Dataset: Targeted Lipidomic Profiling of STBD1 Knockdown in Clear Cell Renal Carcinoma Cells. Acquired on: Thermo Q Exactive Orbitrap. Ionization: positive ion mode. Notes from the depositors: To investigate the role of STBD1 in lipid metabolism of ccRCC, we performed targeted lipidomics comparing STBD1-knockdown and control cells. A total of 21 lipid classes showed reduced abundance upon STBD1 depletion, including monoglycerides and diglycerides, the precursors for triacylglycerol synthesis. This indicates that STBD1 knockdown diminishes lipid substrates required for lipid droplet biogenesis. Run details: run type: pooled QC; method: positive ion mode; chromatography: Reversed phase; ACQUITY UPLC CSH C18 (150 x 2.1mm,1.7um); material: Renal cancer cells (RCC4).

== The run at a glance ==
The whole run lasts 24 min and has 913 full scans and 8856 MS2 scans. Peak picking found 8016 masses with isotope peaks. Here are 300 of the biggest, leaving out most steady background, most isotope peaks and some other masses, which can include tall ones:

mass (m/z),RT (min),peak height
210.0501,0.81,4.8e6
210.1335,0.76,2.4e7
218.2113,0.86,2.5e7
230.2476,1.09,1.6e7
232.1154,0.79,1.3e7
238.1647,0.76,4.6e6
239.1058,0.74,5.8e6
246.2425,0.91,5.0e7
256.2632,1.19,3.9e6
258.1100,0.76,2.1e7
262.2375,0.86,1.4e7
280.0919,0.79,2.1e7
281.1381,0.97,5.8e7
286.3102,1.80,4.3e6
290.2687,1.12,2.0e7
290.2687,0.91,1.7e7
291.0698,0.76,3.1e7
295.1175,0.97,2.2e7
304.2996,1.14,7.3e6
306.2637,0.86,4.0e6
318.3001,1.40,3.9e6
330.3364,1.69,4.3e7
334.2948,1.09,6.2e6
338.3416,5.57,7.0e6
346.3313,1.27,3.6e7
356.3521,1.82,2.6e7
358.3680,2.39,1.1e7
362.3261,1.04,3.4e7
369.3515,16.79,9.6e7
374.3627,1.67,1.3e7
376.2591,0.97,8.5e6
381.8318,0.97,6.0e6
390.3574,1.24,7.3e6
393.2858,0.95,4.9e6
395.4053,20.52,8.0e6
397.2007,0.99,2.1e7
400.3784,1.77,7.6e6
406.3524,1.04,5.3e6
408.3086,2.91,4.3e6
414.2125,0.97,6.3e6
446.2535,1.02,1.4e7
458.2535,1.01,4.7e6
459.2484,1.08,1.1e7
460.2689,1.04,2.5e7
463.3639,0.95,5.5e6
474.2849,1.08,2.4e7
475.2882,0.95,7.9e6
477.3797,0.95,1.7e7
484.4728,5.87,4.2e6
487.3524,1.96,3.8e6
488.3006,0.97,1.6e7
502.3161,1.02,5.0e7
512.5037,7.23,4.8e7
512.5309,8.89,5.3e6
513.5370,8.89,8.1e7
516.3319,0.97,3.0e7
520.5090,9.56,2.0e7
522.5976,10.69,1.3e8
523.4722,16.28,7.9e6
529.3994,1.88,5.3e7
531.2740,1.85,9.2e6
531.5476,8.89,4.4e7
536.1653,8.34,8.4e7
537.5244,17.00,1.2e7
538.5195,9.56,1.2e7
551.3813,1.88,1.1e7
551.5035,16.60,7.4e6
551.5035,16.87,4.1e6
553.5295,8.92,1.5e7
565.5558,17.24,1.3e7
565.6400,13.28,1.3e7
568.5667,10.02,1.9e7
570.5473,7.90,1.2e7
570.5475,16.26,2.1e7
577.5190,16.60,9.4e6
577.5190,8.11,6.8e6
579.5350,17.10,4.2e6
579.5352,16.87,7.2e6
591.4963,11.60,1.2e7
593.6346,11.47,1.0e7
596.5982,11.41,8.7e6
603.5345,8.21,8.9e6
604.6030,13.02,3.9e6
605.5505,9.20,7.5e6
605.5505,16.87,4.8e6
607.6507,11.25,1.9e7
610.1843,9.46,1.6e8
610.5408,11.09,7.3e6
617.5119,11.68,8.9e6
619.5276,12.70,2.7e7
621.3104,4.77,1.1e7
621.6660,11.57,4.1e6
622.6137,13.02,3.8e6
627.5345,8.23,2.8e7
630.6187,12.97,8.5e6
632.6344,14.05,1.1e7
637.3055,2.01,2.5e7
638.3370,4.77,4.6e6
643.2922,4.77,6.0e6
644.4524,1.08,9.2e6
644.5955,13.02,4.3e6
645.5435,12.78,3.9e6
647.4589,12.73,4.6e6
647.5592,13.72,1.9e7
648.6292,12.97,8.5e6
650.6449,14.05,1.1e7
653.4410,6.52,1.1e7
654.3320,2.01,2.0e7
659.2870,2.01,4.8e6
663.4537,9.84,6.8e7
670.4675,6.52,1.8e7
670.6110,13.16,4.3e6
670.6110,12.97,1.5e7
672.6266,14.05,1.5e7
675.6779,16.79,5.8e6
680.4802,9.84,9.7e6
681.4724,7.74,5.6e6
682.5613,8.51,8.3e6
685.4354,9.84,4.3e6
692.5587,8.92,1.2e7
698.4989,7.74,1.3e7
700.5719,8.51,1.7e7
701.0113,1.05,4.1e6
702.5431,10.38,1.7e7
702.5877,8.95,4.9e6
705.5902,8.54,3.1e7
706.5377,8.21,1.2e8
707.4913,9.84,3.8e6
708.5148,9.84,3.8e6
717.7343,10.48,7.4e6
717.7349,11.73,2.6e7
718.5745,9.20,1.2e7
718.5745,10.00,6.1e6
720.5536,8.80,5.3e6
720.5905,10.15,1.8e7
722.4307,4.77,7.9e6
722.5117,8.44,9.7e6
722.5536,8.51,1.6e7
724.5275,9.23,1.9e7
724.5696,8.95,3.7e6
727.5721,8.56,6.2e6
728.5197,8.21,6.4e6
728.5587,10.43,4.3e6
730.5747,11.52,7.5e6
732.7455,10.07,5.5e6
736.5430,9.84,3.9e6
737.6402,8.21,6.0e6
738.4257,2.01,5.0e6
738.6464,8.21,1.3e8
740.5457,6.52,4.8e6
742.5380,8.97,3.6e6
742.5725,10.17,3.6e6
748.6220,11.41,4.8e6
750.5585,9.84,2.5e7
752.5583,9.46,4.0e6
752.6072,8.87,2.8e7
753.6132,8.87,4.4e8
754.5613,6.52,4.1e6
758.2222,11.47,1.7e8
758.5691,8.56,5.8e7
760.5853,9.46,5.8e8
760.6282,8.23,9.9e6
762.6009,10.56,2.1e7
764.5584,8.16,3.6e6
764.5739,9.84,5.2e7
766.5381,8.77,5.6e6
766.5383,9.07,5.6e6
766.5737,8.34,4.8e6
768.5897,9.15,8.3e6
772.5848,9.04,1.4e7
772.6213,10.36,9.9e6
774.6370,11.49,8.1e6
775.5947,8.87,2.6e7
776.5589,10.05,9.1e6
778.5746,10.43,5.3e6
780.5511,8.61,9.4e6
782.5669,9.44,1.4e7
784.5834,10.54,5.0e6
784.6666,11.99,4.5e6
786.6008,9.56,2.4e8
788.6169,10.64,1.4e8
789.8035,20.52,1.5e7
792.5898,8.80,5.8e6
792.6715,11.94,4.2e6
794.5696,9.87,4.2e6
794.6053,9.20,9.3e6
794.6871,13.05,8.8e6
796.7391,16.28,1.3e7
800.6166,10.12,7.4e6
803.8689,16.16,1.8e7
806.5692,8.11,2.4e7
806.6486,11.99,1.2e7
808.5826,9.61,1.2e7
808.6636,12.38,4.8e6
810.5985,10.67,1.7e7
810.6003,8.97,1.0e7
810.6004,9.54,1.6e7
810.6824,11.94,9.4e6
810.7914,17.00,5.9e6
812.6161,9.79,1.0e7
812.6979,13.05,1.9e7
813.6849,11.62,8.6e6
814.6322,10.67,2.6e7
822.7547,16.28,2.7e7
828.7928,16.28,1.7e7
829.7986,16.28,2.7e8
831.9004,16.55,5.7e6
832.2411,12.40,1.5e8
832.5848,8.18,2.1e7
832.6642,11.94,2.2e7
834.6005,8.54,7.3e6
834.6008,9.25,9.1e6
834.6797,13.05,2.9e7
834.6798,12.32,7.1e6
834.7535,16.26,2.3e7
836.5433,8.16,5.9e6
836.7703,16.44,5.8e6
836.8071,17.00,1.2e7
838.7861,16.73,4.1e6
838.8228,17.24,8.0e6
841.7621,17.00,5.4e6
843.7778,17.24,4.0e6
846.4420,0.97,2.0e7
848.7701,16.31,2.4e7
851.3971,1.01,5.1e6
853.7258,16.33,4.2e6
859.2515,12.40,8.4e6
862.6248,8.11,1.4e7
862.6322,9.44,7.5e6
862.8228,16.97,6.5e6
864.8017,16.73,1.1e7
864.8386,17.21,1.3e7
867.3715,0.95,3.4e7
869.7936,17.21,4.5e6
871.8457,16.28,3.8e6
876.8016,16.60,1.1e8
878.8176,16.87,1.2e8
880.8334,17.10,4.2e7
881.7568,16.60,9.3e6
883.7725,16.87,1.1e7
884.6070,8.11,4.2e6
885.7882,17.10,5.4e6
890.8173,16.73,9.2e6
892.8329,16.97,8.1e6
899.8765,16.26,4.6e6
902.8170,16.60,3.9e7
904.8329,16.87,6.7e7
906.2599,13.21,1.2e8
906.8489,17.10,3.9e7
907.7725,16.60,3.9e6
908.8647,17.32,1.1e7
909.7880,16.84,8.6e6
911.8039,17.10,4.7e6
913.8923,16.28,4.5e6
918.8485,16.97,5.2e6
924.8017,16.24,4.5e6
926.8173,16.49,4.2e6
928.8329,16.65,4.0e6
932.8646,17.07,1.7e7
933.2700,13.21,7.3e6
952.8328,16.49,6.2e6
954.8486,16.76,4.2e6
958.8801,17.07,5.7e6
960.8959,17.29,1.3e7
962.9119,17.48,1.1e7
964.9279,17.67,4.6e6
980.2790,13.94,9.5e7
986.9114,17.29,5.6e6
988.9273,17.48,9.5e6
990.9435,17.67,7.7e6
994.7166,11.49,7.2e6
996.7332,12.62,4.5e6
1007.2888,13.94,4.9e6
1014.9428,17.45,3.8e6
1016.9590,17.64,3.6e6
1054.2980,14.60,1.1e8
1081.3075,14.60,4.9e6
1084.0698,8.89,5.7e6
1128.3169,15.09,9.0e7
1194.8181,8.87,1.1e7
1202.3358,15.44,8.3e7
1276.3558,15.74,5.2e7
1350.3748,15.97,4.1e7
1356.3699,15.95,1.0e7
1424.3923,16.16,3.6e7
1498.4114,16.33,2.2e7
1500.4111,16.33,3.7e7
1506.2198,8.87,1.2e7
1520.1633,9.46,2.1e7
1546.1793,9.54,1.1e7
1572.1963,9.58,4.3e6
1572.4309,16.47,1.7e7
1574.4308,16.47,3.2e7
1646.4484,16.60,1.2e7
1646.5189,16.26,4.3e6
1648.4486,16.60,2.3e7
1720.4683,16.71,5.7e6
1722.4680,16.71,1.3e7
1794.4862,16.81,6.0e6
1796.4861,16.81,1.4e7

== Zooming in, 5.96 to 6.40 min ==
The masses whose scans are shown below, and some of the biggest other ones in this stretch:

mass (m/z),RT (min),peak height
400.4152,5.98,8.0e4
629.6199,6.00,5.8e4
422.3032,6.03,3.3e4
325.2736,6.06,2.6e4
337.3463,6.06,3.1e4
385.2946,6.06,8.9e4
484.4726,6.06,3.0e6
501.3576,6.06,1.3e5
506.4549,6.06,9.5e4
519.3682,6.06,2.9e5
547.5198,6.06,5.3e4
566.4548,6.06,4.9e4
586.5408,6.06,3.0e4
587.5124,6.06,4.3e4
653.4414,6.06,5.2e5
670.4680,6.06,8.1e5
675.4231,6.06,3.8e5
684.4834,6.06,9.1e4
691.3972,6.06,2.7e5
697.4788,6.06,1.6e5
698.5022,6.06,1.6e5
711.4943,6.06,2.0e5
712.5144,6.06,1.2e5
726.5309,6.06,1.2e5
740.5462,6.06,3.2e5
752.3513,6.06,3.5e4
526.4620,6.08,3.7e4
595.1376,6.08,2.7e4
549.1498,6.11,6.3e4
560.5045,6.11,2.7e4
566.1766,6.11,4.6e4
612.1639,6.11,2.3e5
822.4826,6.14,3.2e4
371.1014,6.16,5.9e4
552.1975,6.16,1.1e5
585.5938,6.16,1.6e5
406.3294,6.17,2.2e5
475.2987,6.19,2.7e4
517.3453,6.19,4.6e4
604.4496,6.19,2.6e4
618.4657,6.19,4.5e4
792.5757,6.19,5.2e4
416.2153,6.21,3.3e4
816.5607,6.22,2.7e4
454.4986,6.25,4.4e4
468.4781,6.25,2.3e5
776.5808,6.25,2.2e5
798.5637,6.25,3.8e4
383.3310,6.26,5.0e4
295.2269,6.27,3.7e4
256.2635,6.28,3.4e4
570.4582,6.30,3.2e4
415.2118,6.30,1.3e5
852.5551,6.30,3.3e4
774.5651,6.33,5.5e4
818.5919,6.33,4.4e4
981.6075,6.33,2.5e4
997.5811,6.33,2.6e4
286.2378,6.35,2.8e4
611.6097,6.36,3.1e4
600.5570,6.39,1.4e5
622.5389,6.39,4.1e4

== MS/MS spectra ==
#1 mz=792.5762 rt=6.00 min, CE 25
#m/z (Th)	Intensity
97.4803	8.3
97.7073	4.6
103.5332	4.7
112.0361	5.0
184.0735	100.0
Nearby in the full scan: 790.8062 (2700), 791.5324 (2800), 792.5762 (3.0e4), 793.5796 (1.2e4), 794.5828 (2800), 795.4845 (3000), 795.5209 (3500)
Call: A weak lead: PC 34:1;O2, C42H82NO10P, [M+H]+. A better scan would help confirm this.
Peak assignments: 184.0735 C5H15NO4P+

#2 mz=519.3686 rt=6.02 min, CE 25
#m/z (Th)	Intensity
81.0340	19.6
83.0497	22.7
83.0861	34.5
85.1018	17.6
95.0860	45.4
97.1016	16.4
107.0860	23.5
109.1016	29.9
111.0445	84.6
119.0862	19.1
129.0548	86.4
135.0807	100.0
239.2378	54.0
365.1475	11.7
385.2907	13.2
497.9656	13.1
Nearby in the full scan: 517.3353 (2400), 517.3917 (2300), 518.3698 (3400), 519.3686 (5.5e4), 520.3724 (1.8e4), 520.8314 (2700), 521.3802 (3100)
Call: Tentative composition C31H51O6+.
Peak assignments: 385.2907 C29H37+; 239.2378 C16H31O+; 135.0807 C9H11O+; 129.0548 C6H9O3+; 119.0862 C9H11+; 111.0445 C6H7O2+; 109.1016 C8H13+; 107.0860 C8H11+; 97.1016 C7H13+; 95.0860 C7H11+; 85.1018 C6H13+; 83.0861 C6H11+; 83.0497 C5H7O+; 81.0340 C5H5O+

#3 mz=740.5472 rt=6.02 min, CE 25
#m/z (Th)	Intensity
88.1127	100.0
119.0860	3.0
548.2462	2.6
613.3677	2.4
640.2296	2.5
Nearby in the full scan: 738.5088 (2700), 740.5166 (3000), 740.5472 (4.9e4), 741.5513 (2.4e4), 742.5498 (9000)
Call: Fragments with one fitting formula: 88.1127 C5H14N+. Formula candidates: C45H74NO7+, score 0.54. Top candidate: [M+H]+ of C45H73NO7. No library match.

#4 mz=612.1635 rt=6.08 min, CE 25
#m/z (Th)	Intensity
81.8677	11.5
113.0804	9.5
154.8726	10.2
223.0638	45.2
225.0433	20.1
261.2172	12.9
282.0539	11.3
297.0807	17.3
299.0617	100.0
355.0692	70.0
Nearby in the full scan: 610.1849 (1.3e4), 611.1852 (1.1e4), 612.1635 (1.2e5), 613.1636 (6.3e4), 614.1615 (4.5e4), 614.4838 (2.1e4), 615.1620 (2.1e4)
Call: Likely siloxane background ion.

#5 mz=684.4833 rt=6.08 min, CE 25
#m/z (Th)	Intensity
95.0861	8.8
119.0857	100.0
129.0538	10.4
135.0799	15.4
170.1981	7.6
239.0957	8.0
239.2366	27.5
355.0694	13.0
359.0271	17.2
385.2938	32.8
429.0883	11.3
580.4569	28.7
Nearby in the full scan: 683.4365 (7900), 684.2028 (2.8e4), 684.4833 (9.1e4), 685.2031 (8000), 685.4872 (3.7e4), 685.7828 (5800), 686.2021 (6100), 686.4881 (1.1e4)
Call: Fragments with one fitting formula: 119.0857 C9H11+, 95.0861 C7H11+. Formula: undetermined. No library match.

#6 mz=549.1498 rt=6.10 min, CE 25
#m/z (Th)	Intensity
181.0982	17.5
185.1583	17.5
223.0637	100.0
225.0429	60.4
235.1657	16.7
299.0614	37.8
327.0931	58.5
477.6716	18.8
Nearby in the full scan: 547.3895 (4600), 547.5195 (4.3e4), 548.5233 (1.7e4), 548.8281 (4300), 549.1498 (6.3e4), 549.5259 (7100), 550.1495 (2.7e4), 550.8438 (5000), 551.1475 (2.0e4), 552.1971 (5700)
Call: Likely siloxane background ion.

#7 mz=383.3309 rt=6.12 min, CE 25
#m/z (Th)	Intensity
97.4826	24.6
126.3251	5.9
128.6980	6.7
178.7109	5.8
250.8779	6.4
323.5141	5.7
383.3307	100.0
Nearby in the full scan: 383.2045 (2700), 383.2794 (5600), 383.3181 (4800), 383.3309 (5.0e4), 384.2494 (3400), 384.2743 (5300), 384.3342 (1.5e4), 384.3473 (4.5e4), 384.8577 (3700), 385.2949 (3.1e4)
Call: Tentative composition C27H43O+. A better scan would help confirm this.

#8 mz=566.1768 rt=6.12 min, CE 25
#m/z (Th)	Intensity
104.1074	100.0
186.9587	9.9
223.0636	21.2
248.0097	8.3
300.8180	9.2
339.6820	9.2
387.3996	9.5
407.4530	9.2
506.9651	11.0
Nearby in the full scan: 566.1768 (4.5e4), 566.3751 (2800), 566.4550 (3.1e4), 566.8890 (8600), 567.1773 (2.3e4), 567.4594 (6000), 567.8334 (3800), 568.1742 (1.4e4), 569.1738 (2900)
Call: Fragments with one fitting formula: 104.1074 C5H14NO+. Formula: undetermined. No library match.

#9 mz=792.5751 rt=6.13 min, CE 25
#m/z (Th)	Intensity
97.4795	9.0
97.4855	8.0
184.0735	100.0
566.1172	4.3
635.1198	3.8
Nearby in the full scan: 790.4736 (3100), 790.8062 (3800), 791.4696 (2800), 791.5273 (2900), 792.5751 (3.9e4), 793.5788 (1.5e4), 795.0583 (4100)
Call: Probably PC 34:1;O2, C42H82NO10P, as [M+H]+.
Peak assignments: 184.0735 C5H15NO4P+

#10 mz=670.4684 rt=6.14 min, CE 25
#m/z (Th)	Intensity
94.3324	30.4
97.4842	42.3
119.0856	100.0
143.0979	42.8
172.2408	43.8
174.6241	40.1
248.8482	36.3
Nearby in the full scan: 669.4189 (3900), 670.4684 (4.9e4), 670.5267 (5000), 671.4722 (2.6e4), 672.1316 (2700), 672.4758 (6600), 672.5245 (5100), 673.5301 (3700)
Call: Tentative composition C40H64NO7+. Some main peaks are unassigned, so the spectrum may be mixed.

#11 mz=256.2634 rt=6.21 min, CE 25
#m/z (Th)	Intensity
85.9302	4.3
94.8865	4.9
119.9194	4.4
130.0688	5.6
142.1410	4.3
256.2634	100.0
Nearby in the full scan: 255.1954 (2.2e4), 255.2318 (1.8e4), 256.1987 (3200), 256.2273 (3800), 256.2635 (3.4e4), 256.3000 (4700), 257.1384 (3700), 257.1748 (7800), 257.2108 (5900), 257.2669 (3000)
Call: Tentative composition C16H34NO+.

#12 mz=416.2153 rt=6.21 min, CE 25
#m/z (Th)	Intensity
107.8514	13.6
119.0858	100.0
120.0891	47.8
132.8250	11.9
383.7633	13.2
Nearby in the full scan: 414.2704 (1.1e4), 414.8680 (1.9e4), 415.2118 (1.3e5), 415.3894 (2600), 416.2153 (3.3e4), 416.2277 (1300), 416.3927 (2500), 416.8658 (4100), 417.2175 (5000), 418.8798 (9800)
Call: Tentative composition C24H31O6+. What was isolated is the M+1 isotope of that ion.

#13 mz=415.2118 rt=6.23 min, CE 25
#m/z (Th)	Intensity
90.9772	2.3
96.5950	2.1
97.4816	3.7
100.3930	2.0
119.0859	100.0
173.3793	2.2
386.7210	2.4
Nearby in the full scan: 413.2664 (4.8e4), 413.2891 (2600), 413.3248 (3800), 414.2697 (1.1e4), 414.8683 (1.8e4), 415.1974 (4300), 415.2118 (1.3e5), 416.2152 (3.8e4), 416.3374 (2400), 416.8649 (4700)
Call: Tentative composition C24H31O6+.
Peak assignments: 119.0859 C9H11+

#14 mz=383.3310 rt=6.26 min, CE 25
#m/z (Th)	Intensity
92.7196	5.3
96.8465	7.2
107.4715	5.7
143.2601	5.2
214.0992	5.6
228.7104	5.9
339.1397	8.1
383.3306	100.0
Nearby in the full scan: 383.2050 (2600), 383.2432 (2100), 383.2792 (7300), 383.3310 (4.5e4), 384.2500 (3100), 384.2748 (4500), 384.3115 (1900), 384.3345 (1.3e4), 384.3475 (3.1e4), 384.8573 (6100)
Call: Tentative composition C27H43O+. A better scan would help confirm this.

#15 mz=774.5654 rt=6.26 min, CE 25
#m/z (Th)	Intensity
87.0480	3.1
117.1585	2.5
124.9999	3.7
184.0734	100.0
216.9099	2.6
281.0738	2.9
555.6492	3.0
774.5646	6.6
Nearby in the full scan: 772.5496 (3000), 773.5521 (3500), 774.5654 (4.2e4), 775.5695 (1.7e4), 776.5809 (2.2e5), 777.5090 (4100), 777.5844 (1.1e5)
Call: C42H81NO9P+; most likely C42H80NO9P as [M+H]+. No structure assigned. Likely class: Glycerophospholipids.
Peak assignments: 774.5646 C42H81NO9P+ (precursor); 184.0734 C5H15NO4P+

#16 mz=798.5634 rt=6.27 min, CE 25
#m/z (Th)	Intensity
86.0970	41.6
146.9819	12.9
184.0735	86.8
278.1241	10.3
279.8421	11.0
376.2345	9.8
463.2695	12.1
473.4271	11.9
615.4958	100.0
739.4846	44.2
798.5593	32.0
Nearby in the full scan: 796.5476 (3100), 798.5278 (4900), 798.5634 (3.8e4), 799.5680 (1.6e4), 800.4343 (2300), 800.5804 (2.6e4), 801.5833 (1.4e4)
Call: Composition C42H82NNaO9P+; not identified further. This ion alone may not settle the call.

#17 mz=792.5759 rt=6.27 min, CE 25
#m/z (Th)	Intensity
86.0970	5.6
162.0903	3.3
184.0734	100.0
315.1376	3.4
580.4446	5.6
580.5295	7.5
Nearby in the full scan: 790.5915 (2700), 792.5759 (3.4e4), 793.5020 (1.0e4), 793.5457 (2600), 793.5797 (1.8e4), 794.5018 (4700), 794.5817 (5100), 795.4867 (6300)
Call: Probably PC 34:1;O2, C42H82NO10P, as [M+H]+.
Peak assignments: 184.0734 C5H15NO4P+; 86.0970 C5H12N+

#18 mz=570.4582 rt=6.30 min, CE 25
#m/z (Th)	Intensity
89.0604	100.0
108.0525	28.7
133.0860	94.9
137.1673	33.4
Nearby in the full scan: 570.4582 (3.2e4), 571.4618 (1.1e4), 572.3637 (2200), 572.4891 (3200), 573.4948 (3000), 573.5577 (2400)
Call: Tentative composition C29H64NO9+.
Peak assignments: 133.0860 C6H13O3+; 89.0604 C4H9O2+

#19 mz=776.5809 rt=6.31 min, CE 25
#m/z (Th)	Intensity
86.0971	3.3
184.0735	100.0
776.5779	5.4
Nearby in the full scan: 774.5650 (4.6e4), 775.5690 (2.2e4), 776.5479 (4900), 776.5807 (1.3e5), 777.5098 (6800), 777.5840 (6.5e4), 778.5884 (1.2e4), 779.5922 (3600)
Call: Probably PC 34:1;O, C42H82NO9P, as [M+H]+.
Peak assignments: 776.5779 C42H83NO9P+ (precursor); 184.0735 C5H15NO4P+

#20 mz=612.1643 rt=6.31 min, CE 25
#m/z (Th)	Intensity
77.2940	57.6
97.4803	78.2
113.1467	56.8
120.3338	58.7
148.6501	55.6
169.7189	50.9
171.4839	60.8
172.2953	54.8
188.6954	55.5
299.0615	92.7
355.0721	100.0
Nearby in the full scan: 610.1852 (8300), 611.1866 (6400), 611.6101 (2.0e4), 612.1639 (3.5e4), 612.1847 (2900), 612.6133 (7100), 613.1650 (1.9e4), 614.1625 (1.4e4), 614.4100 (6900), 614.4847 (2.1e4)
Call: Likely siloxane background ion. A better scan would help confirm this.

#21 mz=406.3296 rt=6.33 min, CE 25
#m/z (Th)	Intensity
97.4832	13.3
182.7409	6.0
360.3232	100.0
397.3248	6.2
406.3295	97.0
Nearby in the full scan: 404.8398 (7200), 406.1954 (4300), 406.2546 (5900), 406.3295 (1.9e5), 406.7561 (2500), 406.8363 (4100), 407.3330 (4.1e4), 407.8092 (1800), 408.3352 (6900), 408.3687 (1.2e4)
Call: Tentative composition C23H45NNaO3+. A better scan would help confirm this.

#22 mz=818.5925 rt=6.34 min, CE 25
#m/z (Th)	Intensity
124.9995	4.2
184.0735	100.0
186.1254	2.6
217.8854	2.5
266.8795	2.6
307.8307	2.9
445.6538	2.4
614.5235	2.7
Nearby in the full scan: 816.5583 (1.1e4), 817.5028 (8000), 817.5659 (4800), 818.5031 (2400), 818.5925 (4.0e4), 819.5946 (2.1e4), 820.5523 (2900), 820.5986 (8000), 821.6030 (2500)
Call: Probably PC 36:2;O2, C44H84NO10P, as [M+H]+. A better scan would help confirm this.
Peak assignments: 184.0735 C5H15NO4P+; 124.9995 C2H6O4P+

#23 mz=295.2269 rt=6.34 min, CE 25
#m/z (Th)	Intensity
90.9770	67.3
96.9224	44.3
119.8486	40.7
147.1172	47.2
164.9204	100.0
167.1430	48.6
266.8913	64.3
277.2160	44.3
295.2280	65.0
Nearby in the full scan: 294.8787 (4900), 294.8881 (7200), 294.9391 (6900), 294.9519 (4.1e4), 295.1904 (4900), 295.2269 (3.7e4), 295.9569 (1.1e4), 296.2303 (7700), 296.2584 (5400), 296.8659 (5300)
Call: Tentative composition C18H31O3+. A better scan would help confirm this. Some main peaks are unassigned, so the spectrum may be mixed. The spectrum may be mixed.

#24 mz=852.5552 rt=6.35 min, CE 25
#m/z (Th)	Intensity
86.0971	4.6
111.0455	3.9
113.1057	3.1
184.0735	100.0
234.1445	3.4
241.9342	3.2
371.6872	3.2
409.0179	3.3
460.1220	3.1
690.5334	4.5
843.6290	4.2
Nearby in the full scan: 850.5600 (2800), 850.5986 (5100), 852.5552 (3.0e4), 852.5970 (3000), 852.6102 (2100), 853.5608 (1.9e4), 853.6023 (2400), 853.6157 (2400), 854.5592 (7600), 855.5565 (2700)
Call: [M+H]+ of PC 42:11, C50H78NO8P (rule-based lipid annotation).
Peak assignments: 184.0735 C5H15NO4P+; 86.0971 C5H12N+

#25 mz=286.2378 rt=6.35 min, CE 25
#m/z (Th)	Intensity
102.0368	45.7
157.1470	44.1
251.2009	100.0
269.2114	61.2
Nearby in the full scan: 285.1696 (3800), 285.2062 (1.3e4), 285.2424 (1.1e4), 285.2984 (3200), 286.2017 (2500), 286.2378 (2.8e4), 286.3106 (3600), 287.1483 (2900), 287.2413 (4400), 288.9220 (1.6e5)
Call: Composition C16H32NO3+; not identified further.
Peak assignments: 269.2114 C16H29O3+; 251.2009 C16H27O2+
Structure candidates for C16H28O3 [M+NH4]+, most likely first: 3-oxo-2-pentyl-cyclopentanehexanoic acid, CCCCCC1C(=O)CCC1CCCCCC(=O)O 13%; something else 87%

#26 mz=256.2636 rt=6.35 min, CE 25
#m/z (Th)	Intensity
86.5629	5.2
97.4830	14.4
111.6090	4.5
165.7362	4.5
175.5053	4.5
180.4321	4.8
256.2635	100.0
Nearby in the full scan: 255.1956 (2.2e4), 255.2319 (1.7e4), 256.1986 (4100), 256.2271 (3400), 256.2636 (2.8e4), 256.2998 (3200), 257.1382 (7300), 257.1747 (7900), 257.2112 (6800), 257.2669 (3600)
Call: Tentative composition C16H34NO+. This ion alone may not settle the call.

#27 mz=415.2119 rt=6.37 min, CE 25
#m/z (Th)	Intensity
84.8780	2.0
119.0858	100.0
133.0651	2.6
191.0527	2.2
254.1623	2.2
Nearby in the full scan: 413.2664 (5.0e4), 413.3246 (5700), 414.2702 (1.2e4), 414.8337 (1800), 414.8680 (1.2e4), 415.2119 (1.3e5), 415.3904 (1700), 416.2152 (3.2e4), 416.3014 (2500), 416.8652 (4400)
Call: Composition C24H31O6+; not identified further.
Peak assignments: 119.0858 C9H11+

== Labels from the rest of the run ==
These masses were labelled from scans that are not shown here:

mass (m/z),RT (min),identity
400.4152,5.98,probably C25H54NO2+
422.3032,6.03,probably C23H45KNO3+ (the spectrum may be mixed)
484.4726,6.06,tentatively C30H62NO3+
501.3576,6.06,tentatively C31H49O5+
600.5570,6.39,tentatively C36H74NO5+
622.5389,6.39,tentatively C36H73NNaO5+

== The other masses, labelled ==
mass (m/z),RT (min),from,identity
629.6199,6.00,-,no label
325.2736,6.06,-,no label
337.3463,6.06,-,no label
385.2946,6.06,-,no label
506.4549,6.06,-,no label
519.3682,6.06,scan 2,tentatively C31H51O6+
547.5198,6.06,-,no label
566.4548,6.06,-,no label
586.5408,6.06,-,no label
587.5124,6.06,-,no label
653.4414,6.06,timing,probably [M+H]+ of the molecule that gives 670.4680 (tentatively C40H60O7)
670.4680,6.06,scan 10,"tentatively C40H64NO7+ (the spectrum may be mixed), which with 653.4414, 675.4231 and 691.3972 fits [M+NH4]+ of C40H60O7"
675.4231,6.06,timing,probably [M+Na]+ of the molecule that gives 670.4680 (tentatively C40H60O7)
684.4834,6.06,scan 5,no label
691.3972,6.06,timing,probably [M+K]+ of the molecule that gives 670.4680 (tentatively C40H60O7)
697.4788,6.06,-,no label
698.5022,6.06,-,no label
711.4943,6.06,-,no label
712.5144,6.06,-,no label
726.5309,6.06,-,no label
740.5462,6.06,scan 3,no label
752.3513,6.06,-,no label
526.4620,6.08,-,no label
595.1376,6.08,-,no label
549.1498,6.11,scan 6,probably a siloxane background ion
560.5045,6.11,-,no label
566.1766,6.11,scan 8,no label
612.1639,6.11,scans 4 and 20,probably a siloxane background ion
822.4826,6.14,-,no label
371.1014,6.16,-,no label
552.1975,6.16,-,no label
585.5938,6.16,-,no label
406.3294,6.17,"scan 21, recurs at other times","tentatively C23H45NNaO3+ (perhaps background, or a peak's tail)"
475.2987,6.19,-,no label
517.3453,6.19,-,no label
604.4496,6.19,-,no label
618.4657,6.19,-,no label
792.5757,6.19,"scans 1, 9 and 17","likely PC 34:1;O2, C42H82NO10P [M+H]+"
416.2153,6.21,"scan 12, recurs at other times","perhaps an isotope peak of C24H31O6+ (perhaps background, or a peak's tail)"
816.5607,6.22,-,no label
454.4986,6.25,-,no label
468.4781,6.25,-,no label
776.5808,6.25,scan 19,"likely PC 34:1;O, C42H82NO9P [M+H]+"
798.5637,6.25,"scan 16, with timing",probably [M+Na]+ of the molecule that gives 776.5808 (likely PC 34:1;O)
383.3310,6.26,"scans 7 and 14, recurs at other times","tentatively C27H43O+ (perhaps background, or a peak's tail)"
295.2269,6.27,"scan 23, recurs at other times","tentatively C18H31O3+ (the spectrum may be mixed) (perhaps background, or a peak's tail)"
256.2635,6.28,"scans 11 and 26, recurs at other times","tentatively C16H34NO+ (perhaps background, or a peak's tail)"
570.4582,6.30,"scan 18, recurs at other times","tentatively C29H64NO9+ (perhaps background, or a peak's tail)"
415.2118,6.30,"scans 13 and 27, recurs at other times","tentatively C24H31O6+ (perhaps background, or a peak's tail)"
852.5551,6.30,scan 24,"PC 42:11, C50H78NO8P [M+H]+"
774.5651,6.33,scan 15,probably C42H80NO9P [M+H]+
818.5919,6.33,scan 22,"likely PC 36:2;O2, C44H84NO10P [M+H]+"
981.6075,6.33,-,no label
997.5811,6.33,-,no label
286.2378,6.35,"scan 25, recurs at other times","C16H32NO3+ (perhaps background, or a peak's tail)"
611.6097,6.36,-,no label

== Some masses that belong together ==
- At 6.06 min, 4 masses probably come from one molecule, C40H60O7: 670.4680 [M+NH4]+, 653.4414 [M+H]+, 675.4231 [M+Na]+ and 691.3972 [M+K]+.
- At 6.25 min, 2 masses probably come from one molecule, likely PC 34:1;O (C42H82NO9P): 776.5808 [M+H]+ and 798.5637 [M+Na]+.